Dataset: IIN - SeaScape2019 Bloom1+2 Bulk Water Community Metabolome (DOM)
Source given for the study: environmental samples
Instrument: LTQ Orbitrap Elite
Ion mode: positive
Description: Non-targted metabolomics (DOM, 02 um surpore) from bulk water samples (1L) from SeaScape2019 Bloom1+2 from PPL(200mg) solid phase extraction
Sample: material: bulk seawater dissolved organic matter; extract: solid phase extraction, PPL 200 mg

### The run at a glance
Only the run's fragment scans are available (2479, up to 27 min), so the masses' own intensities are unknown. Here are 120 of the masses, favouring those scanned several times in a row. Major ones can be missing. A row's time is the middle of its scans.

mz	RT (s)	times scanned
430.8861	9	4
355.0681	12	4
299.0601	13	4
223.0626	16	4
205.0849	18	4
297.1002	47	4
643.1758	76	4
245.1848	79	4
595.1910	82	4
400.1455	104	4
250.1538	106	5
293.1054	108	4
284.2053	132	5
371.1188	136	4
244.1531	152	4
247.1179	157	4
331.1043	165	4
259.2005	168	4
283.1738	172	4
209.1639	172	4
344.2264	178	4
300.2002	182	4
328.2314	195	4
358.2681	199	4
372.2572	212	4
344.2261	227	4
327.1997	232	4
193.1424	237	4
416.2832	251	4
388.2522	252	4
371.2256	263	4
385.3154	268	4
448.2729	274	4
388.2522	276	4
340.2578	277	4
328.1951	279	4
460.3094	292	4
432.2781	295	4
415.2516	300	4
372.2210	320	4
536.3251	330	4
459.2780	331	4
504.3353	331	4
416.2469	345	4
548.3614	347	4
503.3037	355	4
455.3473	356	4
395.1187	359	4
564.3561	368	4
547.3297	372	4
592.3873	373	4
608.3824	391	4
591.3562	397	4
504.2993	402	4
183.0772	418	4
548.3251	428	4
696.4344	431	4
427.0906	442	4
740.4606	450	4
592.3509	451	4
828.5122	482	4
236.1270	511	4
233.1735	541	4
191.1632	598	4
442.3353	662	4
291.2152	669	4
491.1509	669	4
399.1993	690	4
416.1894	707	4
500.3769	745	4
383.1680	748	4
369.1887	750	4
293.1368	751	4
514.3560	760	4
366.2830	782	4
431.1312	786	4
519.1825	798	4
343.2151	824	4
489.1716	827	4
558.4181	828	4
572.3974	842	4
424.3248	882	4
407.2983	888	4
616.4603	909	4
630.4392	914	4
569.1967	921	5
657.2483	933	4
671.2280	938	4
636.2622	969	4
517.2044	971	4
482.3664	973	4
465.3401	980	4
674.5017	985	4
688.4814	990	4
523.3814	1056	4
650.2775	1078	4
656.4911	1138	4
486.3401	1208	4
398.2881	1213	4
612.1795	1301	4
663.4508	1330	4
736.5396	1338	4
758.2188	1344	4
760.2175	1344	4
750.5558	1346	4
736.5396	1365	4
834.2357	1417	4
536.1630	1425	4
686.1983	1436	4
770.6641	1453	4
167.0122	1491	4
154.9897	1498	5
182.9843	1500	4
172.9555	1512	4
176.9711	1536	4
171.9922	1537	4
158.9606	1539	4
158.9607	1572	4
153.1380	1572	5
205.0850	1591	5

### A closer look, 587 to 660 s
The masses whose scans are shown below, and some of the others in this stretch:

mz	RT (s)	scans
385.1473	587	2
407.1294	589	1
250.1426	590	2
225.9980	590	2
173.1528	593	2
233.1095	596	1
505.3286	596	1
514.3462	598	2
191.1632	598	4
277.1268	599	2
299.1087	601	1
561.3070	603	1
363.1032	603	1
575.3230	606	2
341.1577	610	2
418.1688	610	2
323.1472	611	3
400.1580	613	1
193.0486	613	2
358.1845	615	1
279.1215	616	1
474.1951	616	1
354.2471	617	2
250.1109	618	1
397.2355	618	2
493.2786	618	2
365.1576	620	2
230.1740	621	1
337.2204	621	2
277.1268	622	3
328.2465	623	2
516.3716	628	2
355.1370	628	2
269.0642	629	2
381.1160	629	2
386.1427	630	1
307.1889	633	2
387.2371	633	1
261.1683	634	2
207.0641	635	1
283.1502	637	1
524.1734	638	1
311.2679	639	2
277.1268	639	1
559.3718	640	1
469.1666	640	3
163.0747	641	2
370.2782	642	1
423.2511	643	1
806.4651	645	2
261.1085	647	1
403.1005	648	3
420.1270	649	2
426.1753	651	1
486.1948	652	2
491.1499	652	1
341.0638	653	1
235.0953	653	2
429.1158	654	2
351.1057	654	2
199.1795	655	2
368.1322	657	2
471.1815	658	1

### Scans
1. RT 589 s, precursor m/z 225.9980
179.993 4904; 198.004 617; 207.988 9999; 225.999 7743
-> Likely 2-(1,3-benzothiazol-2-ylsulfanyl)acetic acid, O=C(O)CSc1nc2ccccc2s1 (C9H7NO2S2, [M+H]+). Estimated probability 0.79.
Fragment ions: 179.993 = C8H6NS2+ (loss of CH2O2) | 198.004 = C8H8NOS2+ (loss of CO) | 207.988 = C9H6NOS2+ (loss of H2O) | 225.999 = precursor
Chance of each structure for C9H7NO2S2 [M+H]+: 2-(1,3-benzothiazol-2-ylsulfanyl)acetic acid, O=C(O)CSc1nc2ccccc2s1 0.79 | none of these 0.21

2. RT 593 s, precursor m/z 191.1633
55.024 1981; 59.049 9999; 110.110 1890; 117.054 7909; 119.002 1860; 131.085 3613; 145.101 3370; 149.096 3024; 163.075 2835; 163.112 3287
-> Likely formula C10H22O3 ([M+H]+, ion C10H23O3+).

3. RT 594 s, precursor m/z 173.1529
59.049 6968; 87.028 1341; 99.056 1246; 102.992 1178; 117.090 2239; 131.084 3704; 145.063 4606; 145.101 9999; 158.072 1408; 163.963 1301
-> The ion is C10H21O2+.

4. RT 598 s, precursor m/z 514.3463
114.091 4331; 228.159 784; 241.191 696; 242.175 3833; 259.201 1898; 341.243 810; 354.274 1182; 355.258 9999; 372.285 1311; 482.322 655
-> Likely COC(=O)CCCCCNC(=O)CCCCCNC(=O)CCCCCNC(=O)CCCCC(=O)OC (C26H47N3O7, [M+H]+). Estimated probability 0.74.
Fragment ions: 114.091 = C6H12NO+ | 228.159 = C12H22NO3+ | 241.191 = C13H25N2O2+ | 242.175 = C13H24NO3+ | 259.201 = C13H27N2O3+ | 341.243 = C18H33N2O4+ (loss of C8H15NO3) | 354.274 = C19H36N3O3+ (loss of C7H12O4) | 355.258 = C19H35N2O4+ (loss of C7H13NO3) | 372.285 = C19H38N3O4+ (loss of C7H10O3) | 482.322 = C25H44N3O6+ (loss of CH4O)
Chance of each structure for C26H47N3O7 [M+H]+: COC(=O)CCCCCNC(=O)CCCCCNC(=O)CCCCCNC(=O)CCCCC(=O)OC 0.74 | none of these 0.26

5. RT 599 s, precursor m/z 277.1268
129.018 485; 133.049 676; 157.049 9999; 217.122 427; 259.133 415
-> [M+H]+ of C12H20O7; probably Triethyl citrate, CCOC(=O)CC(O)(CC(=O)OCC)C(=O)OCC or a near isomer. Estimated probability 0.78.
Fragment ions: 129.018 = C5H5O4+ (loss of C7H16O3) | 133.049 = C5H9O4+ (loss of C7H12O3) | 157.049 = C7H9O4+ (loss of C5H12O3)
Chance of each structure for C12H20O7 [M+H]+: Triethyl citrate, CCOC(=O)CC(O)(CC(=O)OCC)C(=O)OCC 0.45 | diethyl 3-hydroxy-3-(2-methoxyacetyl)pentanedioate, CCOC(=O)CC(O)(CC(=O)OCC)C(=O)COC 0.03 | none of these 0.52

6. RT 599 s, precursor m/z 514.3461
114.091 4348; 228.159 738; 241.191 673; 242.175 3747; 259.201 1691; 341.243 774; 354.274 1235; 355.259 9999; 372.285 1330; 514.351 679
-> Likely COC(=O)CCCCCNC(=O)CCCCCNC(=O)CCCCCNC(=O)CCCCC(=O)OC (C26H47N3O7, [M+H]+). Estimated probability 0.74.
Fragment ions: 114.091 = C6H12NO+ | 228.159 = C12H22NO3+ | 241.191 = C13H25N2O2+ | 242.175 = C13H24NO3+ | 259.201 = C13H27N2O3+ | 341.243 = C18H33N2O4+ (loss of C8H15NO3) | 354.274 = C19H36N3O3+ (loss of C7H12O4) | 355.259 = C19H35N2O4+ (loss of C7H13NO3) | 372.285 = C19H38N3O4+ (loss of C7H10O3) | 514.351 = precursor
Chance of each structure for C26H47N3O7 [M+H]+: COC(=O)CCCCCNC(=O)CCCCCNC(=O)CCCCCNC(=O)CCCCC(=O)OC 0.74 | none of these 0.26

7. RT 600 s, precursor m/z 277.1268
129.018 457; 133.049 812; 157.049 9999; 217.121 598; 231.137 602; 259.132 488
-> [M+H]+ of C12H20O7; probably Triethyl citrate, CCOC(=O)CC(O)(CC(=O)OCC)C(=O)OCC or a near isomer. Estimated probability 0.78.
Fragment ions: 129.018 = C5H5O4+ (loss of C7H16O3) | 133.049 = C5H9O4+ (loss of C7H12O3) | 157.049 = C7H9O4+ (loss of C5H12O3)
Chance of each structure for C12H20O7 [M+H]+: Triethyl citrate, CCOC(=O)CC(O)(CC(=O)OCC)C(=O)OCC 0.45 | diethyl 3-hydroxy-3-(2-methoxyacetyl)pentanedioate, CCOC(=O)CC(O)(CC(=O)OCC)C(=O)COC 0.03 | none of these 0.52

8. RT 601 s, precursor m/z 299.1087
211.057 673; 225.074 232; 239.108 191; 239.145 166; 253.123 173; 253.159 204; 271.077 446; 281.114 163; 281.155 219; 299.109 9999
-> Comes out with scan 5, and the two masses fit one molecule, C12H20O7, as [M+H]+ there and [M+Na]+ here. Tentatively Triethyl citrate, CCOC(=O)CC(O)(CC(=O)OCC)C(=O)OCC (C12H20O7, [M+Na]+).

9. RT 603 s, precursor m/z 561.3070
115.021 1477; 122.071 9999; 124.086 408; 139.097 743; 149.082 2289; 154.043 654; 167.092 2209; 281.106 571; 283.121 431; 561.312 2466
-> Fragments with one fitting formula: 167.092 C7H11N4O+, 149.082 C7H9N4+, 139.097 C6H11N4+, 122.071 C6H8N3+. Ranked ion formulas (unconfirmed): C29H45N4O5S+ 0.18. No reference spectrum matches.

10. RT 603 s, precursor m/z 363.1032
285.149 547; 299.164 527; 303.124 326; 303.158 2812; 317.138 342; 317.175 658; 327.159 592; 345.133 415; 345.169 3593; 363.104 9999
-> Reads as metal adduct ion. Estimated probability 0.62.

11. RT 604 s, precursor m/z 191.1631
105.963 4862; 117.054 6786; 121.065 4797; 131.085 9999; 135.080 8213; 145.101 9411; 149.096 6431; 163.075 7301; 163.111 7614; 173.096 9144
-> Ion formula probably C10H23O3+. This scan alone may not settle the call.

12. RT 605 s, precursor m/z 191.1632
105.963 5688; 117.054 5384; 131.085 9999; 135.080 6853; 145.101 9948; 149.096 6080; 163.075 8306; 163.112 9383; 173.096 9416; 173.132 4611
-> Ion formula probably C10H23O3+. This scan alone may not settle the call.

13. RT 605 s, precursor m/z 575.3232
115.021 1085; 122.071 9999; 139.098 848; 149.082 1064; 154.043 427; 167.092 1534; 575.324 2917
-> Fragments with one fitting formula: 167.092 C7H11N4O+, 149.082 C7H9N4+, 139.098 C6H11N4+, 122.071 C6H8N3+. Ranked ion formulas (unconfirmed): C30H47N4O5S+ 0.43. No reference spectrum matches.

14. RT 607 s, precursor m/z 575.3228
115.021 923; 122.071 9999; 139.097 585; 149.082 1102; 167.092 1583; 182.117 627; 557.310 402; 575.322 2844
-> Fragments with one fitting formula: 167.092 C7H11N4O+, 149.082 C7H9N4+, 139.097 C6H11N4+, 122.071 C6H8N3+. Ranked ion formulas (unconfirmed): C30H47N4O5S+ 0.22. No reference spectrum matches.

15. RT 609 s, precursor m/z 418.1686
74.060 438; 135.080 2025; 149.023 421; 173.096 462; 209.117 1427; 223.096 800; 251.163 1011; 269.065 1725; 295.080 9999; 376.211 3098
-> Ion formula probably C18H28NO10+. Another ion of the same compound would help confirm this. Much of the strong signal is not assigned to this ion.

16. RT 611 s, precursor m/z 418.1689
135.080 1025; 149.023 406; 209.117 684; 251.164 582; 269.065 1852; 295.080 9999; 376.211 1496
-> Ion formula probably C18H28NO10+. Another ion of the same compound would help confirm this. Much of the strong signal is not assigned to this ion.

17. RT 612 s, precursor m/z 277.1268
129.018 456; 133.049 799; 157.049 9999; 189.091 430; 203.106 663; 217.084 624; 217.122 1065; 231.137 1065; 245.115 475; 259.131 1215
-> [M+H]+ of C12H20O7; probably Triethyl citrate, CCOC(=O)CC(O)(CC(=O)OCC)C(=O)OCC or a near isomer. Estimated probability 0.78.
Fragment ions: 129.018 = C5H5O4+ (loss of C7H16O3) | 133.049 = C5H9O4+ (loss of C7H12O3) | 157.049 = C7H9O4+ (loss of C5H12O3)
Chance of each structure for C12H20O7 [M+H]+: Triethyl citrate, CCOC(=O)CC(O)(CC(=O)OCC)C(=O)OCC 0.44 | diethyl 3-hydroxy-3-(2-methoxyacetyl)pentanedioate, CCOC(=O)CC(O)(CC(=O)OCC)C(=O)COC 0.03 | none of these 0.53

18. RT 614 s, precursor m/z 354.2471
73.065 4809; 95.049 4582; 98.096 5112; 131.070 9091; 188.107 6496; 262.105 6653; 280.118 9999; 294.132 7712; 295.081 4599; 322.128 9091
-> Fragments with one fitting formula: 131.070 C6H11O3+, 98.096 C6H12N+, 95.049 C6H7O+, 73.065 C4H9O+. Formula: undetermined. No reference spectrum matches.

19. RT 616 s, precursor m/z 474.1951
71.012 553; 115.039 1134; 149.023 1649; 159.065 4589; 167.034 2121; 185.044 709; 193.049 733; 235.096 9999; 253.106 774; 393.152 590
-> Likely formula C21H28O11 ([M+NH4]+, ion C21H32NO11+). Estimated probability 0.84.
Fragment ions: 71.012 = C3H3O2+ | 115.039 = C5H7O3+ | 149.023 = C8H5O3+ | 159.065 = C7H11O4+ | 167.034 = C8H7O4+ | 185.044 = C8H9O5+ | 193.049 = C10H9O4+ | 235.096 = C13H15O4+ | 253.106 = C13H17O5+ | 393.152 = C20H25O8+

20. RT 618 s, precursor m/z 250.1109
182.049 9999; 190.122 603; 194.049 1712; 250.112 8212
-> Likely N-(3-methylbut-2-enyl)-2-methylsulfanyl-7H-purin-6-amine, CSc1nc(NCC=C(C)C)c2[nH]cnc2n1 (C11H15N5S, [M+H]+). Estimated probability 0.76.
Fragment ions: 182.049 = C6H8N5S+ (loss of C5H8) | 194.049 = C7H8N5S+ (loss of C4H8) | 250.112 = precursor
Chance of each structure for C11H15N5S [M+H]+: N-(3-methylbut-2-enyl)-2-methylsulfanyl-7H-purin-6-amine, CSc1nc(NCC=C(C)C)c2[nH]cnc2n1 0.76 | none of these 0.24

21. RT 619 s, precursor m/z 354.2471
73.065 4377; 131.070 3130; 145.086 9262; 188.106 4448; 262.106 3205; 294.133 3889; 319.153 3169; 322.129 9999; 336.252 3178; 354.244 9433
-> Fragments with one fitting formula: 145.086 C7H13O3+, 131.070 C6H11O3+, 73.065 C4H9O+. Formula: undetermined. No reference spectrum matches.

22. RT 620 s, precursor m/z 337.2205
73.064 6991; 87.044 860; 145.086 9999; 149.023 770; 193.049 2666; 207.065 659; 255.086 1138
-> Ion formula probably C16H33O7+. Another ion of the same compound would help confirm this. Estimated probability 0.74.
Fragment ions: 73.064 = C4H9O+ | 87.044 = C4H7O2+ | 145.086 = C7H13O3+ (loss of C9H20O4)

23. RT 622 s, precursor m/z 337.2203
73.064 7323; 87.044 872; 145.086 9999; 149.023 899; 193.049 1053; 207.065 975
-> Ion formula probably C16H33O7+. Estimated probability 0.51.
Fragment ions: 73.064 = C4H9O+ | 87.044 = C4H7O2+ | 145.086 = C7H13O3+ (loss of C9H20O4)

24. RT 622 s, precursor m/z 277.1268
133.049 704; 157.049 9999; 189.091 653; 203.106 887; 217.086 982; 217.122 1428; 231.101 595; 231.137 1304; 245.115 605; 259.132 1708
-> [M+H]+ of C12H20O7; probably Triethyl citrate, CCOC(=O)CC(O)(CC(=O)OCC)C(=O)OCC or a near isomer. Estimated probability 0.77.
Fragment ions: 133.049 = C5H9O4+ (loss of C7H12O3) | 157.049 = C7H9O4+ (loss of C5H12O3)
Chance of each structure for C12H20O7 [M+H]+: Triethyl citrate, CCOC(=O)CC(O)(CC(=O)OCC)C(=O)OCC 0.44 | diethyl 3-hydroxy-3-(2-methoxyacetyl)pentanedioate, CCOC(=O)CC(O)(CC(=O)OCC)C(=O)COC 0.03 | none of these 0.53

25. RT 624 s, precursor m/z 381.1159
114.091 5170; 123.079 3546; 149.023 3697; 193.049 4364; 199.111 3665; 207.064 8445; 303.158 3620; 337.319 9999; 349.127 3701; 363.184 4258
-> Ion formula probably C18H21O9+. This scan alone may not settle the call. Estimated probability 0.77.
Fragment ions: 123.079 = C8H11O+ | 149.023 = C8H5O3+ | 193.049 = C10H9O4+ (loss of C8H12O5) | 199.111 = C14H15O+ (loss of C4H6O8) | 207.064 = C11H11O4+ (loss of C7H10O5)

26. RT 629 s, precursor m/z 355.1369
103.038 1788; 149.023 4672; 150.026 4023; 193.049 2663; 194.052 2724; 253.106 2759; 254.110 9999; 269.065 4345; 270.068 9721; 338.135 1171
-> The ion is C17H23O8+. This scan alone may not settle the call. Much of the strong signal is not assigned to this ion.

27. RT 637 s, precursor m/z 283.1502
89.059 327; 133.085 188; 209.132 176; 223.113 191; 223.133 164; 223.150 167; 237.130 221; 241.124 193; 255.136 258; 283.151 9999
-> The ion is C13H24NaO5+. Another ion of the same compound would help confirm this.

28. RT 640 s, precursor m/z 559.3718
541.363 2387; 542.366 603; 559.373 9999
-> Ion formula probably C32H51N2O6+. Estimated probability 0.57.
Fragment ions: 541.363 = C32H49N2O5+ (loss of H2O) | 559.373 = precursor
Chance of each structure for C32H50N2O6 [M+H]+: CC1CC(C)CC(C)C(O)C(C#N)=CC=CCC(C2CCCC2C(=O)N2CCOCC2)OC(=O)CC(O)C(C)C1 0.12 | CC1(C)CC(C(CC(=O)O)NC(=O)CON=C2C=C3CCC4C(CCC5(C)C4CCC5(C)O)C3(C)CC2)CCO1 0.04 | none of these 0.84

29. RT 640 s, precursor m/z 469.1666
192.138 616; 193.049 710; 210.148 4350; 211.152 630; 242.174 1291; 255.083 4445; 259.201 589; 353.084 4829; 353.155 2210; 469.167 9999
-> Likely formula C20H30O11 ([M+Na]+, ion C20H30NaO11+). Estimated probability 0.87.
Fragment ions: 193.049 = C10H9O4+ | 255.083 = C10H16NaO6+ | 353.084 = C14H18NaO9+ (loss of C6H12O2) | 353.155 = C16H26NaO7+ (loss of C4H4O4) | 469.167 = precursor

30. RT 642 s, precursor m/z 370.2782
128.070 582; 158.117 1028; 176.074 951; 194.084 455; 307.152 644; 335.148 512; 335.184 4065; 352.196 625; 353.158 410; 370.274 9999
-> Fragments with one fitting formula: 158.117 C8H16NO2+, 128.070 C6H10NO2+. Formula: undetermined. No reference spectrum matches.

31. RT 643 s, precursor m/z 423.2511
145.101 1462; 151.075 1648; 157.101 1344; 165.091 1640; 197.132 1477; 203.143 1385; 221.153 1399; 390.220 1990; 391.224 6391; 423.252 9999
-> The ion is C27H35O4+. Estimated probability 0.97.
Fragment ions: 145.101 = C11H13+ | 151.075 = C9H11O2+ | 157.101 = C12H13+ | 165.091 = C10H13O2+ | 197.132 = C15H17+ | 203.143 = C14H19O+ | 221.153 = C14H21O2+ | 423.252 = precursor

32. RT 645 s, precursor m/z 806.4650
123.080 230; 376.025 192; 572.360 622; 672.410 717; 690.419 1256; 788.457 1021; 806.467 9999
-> Losses from the precursor: H2O to 788.457. Fragments with one fitting formula: 123.080 C8H11O+. Formula: undetermined. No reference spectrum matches.

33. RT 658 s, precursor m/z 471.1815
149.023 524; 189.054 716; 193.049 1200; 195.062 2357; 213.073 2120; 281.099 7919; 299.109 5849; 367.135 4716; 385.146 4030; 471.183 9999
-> Likely CC(O)CC(=O)OC(C)CC(=O)OC(C)CC(=O)OC(C)CC(=O)OC(C)CC(=O)O (C20H32O11, [M+Na]+). Estimated probability 0.77. Likely class: Carboxylic acids and derivatives.
Fragment ions: 149.023 = C8H5O3+ | 189.054 = C11H9O3+ | 193.049 = C10H9O4+ | 195.062 = C8H12NaO4+ | 213.073 = C8H14NaO5+ | 281.099 = C12H18NaO6+ (loss of C8H14O5) | 299.109 = C12H20NaO7+ (loss of C8H12O4) | 367.135 = C16H24NaO8+ (loss of C4H8O3) | 385.146 = C16H26NaO9+ (loss of C4H6O2) | 471.183 = precursor
Chance of each structure for C20H32O11 [M+Na]+: CC(O)CC(=O)OC(C)CC(=O)OC(C)CC(=O)OC(C)CC(=O)OC(C)CC(=O)O 0.77 | none of these 0.23

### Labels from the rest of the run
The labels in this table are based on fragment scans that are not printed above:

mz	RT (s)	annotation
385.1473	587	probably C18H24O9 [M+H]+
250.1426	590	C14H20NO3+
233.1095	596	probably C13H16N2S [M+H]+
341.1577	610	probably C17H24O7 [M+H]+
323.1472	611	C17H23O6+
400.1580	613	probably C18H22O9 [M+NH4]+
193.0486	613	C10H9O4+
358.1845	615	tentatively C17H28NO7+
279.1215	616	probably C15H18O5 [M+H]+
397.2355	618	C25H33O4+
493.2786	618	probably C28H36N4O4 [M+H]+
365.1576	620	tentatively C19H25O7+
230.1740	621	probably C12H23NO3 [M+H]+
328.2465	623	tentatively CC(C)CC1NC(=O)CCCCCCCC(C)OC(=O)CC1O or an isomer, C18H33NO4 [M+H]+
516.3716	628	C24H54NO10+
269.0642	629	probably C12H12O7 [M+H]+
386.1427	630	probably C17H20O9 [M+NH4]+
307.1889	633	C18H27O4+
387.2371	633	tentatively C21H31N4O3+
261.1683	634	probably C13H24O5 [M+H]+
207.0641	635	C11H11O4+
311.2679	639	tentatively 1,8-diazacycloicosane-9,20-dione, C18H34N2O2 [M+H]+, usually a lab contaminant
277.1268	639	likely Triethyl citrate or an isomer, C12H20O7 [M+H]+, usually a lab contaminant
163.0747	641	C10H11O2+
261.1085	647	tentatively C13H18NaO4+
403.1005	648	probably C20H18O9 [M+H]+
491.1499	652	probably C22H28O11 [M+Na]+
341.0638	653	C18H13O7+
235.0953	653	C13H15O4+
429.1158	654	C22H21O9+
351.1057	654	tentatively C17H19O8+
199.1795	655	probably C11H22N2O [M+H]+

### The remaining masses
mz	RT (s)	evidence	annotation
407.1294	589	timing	probably [M+Na]+ of the molecule that gives 385.1473 (C18H24O9)
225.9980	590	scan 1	likely 2-(1,3-benzothiazol-2-ylsulfanyl)acetic acid, C9H7NO2S2 [M+H]+, usually a lab contaminant
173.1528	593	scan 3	probably C10H21O2+
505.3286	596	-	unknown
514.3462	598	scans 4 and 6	likely COC(=O)CCCCCNC(=O)CCCCCNC(=O)CCCCCNC(=O)CCCCC(=O)OC, C26H47N3O7 [M+H]+, usually a lab contaminant
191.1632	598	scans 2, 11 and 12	probably C10H22O3 [M+H]+
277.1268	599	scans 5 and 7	likely Triethyl citrate or an isomer, C12H20O7 [M+H]+, usually a lab contaminant
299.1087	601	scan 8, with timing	probably [M+Na]+ of the molecule that gives 277.1268 (likely Triethyl citrate or an isomer), usually a lab contaminant
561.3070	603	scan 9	unknown
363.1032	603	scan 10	probably a metal adduct ion
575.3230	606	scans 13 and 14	unknown
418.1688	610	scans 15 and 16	tentatively C18H28NO10+ (the spectrum may be mixed)
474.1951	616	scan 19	probably C21H28O11 [M+NH4]+
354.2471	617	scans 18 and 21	unknown
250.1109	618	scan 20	likely N-(3-methylbut-2-enyl)-2-methylsulfanyl-7H-purin-6-amine, C11H15N5S [M+H]+
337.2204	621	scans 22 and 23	tentatively C16H33O7+
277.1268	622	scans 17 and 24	likely Triethyl citrate or an isomer, C12H20O7 [M+H]+, usually a lab contaminant
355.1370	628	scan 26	probably C17H23O8+ (the spectrum may be mixed)
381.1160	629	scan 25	tentatively C18H21O9+
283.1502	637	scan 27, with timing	probably [M+Na]+ of the molecule that gives 261.1683 (C13H24O5)
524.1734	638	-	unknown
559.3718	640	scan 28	tentatively C32H51N2O6+
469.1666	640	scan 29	probably C20H30O11 [M+Na]+
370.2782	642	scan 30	unknown
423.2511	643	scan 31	C27H35O4+
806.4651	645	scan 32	unknown
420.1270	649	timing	probably [M+NH4]+ of the molecule that gives 403.1005 (C20H18O9)
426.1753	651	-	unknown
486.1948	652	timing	probably [M+NH4]+ of the molecule that gives 491.1499 (C22H28O11)
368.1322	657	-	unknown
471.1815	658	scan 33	likely CC(O)CC(=O)OC(C)CC(=O)OC(C)CC(=O)OC(C)CC(=O)OC(C)CC(=O)O, C20H32O11 [M+Na]+

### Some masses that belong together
- At 587 s, 2 masses probably come from one molecule, C18H24O9: 385.1473 [M+H]+ and 407.1294 [M+Na]+.
- At 599 s, 2 masses probably come from one molecule, likely Triethyl citrate or an isomer (C12H20O7), usually a lab contaminant: 277.1268 [M+H]+ and 299.1087 [M+Na]+.
- At 634 s, 2 masses probably come from one molecule, C13H24O5: 261.1683 [M+H]+ and 283.1502 [M+Na]+.
- At 648 s, 2 masses probably come from one molecule, C20H18O9: 403.1005 [M+H]+ and 420.1270 [M+NH4]+.
- At 652 s, 2 masses probably come from one molecule, C22H28O11: 491.1499 [M+Na]+ and 486.1948 [M+NH4]+.